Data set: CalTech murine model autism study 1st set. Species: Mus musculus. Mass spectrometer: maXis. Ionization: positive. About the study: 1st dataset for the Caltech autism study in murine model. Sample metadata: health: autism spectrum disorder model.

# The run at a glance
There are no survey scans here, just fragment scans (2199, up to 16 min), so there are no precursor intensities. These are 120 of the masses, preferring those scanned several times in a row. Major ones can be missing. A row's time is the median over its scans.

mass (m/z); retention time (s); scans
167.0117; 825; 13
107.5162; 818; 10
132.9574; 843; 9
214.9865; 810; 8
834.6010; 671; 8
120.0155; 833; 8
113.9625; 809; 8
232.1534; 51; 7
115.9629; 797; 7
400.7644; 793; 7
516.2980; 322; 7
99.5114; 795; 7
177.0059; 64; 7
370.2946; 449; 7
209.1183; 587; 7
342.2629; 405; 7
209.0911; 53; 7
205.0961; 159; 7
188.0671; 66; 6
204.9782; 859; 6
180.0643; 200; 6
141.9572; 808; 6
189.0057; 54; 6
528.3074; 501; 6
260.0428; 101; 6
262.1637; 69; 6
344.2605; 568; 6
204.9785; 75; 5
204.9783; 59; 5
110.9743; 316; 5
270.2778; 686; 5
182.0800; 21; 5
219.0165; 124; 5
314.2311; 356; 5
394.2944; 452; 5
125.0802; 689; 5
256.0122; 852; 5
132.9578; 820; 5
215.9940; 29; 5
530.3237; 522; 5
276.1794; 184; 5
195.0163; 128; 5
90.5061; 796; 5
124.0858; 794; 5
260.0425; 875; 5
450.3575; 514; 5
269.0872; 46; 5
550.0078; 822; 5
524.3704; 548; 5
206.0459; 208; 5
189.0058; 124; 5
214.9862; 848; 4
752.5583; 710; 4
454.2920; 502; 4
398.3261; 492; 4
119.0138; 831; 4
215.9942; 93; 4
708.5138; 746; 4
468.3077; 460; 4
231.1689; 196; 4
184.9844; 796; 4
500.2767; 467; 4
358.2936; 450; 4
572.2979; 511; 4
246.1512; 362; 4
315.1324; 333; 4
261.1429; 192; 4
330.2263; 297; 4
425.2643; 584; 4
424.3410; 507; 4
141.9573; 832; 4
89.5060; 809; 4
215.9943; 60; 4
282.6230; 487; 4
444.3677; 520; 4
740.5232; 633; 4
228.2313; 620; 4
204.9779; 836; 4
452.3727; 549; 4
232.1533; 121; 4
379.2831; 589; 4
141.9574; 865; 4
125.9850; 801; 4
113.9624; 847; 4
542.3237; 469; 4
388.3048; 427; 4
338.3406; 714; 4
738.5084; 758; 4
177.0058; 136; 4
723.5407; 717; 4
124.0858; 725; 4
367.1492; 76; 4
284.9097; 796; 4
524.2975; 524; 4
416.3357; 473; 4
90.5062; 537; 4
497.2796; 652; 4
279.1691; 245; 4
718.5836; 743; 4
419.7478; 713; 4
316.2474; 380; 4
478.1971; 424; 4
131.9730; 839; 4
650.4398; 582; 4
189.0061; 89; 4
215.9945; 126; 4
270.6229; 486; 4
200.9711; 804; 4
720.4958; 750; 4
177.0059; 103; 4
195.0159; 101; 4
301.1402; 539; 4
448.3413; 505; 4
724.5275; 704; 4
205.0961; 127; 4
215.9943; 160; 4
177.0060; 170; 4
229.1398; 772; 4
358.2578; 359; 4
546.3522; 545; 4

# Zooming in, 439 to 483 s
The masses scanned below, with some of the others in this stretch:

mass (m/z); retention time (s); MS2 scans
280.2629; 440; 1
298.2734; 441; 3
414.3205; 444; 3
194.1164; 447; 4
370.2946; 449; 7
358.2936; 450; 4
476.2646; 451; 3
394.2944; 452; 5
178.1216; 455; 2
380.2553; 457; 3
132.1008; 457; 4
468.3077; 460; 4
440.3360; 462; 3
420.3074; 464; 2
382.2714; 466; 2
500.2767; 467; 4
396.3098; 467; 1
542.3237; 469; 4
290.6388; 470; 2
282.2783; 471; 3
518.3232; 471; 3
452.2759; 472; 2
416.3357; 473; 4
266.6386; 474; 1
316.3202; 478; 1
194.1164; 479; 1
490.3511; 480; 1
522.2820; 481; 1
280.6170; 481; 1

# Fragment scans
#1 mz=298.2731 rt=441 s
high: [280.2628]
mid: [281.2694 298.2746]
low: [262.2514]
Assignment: Composition C18H36NO2+; not identified further. A better scan would help confirm this.
Peak assignments:
262.2514 = C18H32N+ loss of 2 H2O
280.2628 = C18H34NO+ loss of H2O
298.2746 = C18H36NO2+ (precursor)

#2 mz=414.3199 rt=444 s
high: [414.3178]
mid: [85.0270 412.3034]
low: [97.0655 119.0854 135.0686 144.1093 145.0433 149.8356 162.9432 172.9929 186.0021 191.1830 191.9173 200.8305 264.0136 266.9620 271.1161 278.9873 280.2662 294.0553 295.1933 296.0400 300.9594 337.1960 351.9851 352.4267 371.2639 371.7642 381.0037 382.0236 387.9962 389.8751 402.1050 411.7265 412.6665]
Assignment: Tentative composition C23H44NO5+. A better scan would help confirm this.

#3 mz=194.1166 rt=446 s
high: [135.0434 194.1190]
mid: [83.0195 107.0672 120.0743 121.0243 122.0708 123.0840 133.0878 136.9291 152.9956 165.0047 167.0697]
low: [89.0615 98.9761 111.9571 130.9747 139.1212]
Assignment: Losses from the precursor: C3H9N to 135.0434.

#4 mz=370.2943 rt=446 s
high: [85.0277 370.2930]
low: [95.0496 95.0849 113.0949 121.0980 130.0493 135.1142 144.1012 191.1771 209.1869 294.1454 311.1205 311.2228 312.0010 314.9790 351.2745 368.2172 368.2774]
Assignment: Composition C21H40NO4+; not identified further. A better scan would help confirm this.
Peak assignments:
85.0277 = C4H5O2+
95.0496 = C6H7O+
95.0849 = C7H11+
113.0949 = C7H13O+
130.0493 = C5H8NO3+
144.1012 = C7H14NO2+
370.2930 = C21H40NO4+ (precursor)

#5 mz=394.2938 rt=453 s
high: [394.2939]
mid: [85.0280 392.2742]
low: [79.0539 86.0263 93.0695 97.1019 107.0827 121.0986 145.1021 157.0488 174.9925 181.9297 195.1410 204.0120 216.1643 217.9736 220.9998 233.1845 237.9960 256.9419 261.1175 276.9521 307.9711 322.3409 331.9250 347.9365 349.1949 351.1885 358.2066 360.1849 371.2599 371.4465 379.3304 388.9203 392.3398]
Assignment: Tentative composition C23H40NO4+.

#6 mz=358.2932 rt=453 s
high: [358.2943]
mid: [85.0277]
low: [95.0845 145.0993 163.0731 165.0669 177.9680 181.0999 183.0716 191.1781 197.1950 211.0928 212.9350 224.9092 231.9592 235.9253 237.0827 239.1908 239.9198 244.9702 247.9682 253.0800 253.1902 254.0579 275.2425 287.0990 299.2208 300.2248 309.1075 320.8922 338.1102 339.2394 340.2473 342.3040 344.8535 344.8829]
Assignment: Tentative composition C20H40NO4+. A better scan would help confirm this.
Peak assignments:
85.0277 = C4H5O2+
95.0845 = C7H11+
191.1781 = C14H23+
299.2208 = C17H31O4+ loss of C3H9N
358.2943 = C20H40NO4+ (precursor)

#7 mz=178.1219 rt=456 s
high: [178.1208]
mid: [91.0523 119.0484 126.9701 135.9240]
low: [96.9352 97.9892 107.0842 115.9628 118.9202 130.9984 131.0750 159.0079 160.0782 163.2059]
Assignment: Tentative composition C11H16NO+.

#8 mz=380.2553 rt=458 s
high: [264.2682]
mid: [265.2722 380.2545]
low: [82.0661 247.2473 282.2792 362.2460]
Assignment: Composition C18H39NO5P+; not identified further. A better scan would help confirm this.

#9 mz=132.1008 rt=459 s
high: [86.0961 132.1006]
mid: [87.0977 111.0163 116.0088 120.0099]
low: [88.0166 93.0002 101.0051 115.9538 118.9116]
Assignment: [M+H]+ of C6H13NO2; a weak lead is Leucine, CC(C)CC(N)C(=O)O or something close to it. Class: Carboxylic acids and derivatives. A better scan would help confirm this.
Peak assignments:
86.0961 = C5H12N+ loss of CH2O2
132.1006 = C6H14NO2+ (precursor)

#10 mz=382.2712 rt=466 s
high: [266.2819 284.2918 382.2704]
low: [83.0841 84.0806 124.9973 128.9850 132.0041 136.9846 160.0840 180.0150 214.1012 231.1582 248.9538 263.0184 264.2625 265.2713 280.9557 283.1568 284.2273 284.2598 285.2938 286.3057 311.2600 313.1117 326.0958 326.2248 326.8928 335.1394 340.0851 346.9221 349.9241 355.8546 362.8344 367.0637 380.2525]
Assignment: Tentative composition C18H41NO5P+.

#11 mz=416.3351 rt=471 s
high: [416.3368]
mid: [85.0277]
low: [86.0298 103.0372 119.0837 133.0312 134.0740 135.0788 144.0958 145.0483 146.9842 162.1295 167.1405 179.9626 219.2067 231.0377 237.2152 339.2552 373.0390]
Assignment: Composition C23H46NO5+; not identified further. Class: Fatty Acyls. A better scan would help confirm this.
Peak assignments:
85.0277 = C4H5O2+
135.0788 = C9H11O+
145.0483 = C6H9O4+
416.3368 = C23H46NO5+ (precursor)

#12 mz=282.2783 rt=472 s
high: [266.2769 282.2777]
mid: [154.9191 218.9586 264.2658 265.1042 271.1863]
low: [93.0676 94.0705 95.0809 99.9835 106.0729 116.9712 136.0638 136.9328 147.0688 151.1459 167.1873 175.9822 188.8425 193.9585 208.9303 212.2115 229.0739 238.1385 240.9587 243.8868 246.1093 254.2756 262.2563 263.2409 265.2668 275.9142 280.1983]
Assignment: Tentative composition C18H36NO+.

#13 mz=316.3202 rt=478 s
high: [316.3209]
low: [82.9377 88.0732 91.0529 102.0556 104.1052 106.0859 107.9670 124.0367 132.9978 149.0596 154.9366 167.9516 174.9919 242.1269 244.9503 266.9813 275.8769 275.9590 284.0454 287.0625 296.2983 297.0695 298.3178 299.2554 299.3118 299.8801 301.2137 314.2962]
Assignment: Tentative composition C19H42NO2+.

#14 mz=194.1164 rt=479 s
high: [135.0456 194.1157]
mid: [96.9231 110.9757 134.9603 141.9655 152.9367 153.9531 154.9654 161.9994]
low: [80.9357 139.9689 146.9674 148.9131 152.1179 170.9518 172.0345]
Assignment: Tentative composition C11H16NO2+. A better scan would help confirm this.

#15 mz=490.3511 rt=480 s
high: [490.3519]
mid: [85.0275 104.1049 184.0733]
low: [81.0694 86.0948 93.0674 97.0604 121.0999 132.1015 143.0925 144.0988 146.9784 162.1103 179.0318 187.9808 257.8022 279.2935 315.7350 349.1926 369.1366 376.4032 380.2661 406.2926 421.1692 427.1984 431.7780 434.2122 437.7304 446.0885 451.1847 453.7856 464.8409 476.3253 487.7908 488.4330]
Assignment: Unknown.

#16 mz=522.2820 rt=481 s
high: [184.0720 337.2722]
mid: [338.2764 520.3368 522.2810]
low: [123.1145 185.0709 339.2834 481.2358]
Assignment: Probably LPS 18:2, C24H44NO9P, as [M+H]+.
Peak assignments:
184.0720 = C5H15NO4P+
337.2722 = C21H37O3+
522.2810 = C24H45NO9P+ (precursor)

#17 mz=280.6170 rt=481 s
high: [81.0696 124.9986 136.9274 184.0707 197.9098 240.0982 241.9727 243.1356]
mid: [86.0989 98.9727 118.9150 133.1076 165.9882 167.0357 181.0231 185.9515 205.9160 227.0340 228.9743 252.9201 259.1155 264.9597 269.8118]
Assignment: Likely inorganic or metal-containing ion. A better scan would help confirm this.

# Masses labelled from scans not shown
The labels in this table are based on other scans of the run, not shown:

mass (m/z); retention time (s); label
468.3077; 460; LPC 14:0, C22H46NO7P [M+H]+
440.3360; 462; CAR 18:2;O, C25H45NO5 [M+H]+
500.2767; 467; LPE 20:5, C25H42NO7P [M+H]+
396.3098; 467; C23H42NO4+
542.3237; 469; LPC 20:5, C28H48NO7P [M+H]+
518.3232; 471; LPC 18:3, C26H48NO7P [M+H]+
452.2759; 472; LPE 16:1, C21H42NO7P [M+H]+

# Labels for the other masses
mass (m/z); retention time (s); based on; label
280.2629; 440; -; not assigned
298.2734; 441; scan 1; probably C18H36NO2+
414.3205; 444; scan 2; tentatively C23H44NO5+
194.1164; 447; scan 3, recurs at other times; not assigned (perhaps background, or a peak's tail)
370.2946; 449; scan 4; probably C21H40NO4+
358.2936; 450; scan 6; tentatively C20H40NO4+
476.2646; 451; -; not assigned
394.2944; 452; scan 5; tentatively C23H40NO4+
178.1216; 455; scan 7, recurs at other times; tentatively C11H16NO+ (perhaps background, or a peak's tail)
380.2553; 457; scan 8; probably C18H39NO5P+
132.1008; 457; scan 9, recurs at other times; tentatively Leucine or an isomer, C6H13NO2 [M+H]+ (perhaps background, or a peak's tail)
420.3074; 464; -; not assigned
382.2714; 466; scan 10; tentatively C18H41NO5P+
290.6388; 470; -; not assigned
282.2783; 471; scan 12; tentatively C18H36NO+
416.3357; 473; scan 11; probably C23H46NO5+
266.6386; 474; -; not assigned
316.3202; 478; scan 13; tentatively C19H42NO2+
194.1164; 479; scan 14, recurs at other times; tentatively C11H16NO2+ (perhaps background, or a peak's tail)
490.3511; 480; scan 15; not assigned
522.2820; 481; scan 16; likely LPS 18:2, C24H44NO9P [M+H]+
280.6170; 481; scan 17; probably an inorganic or metal-containing ion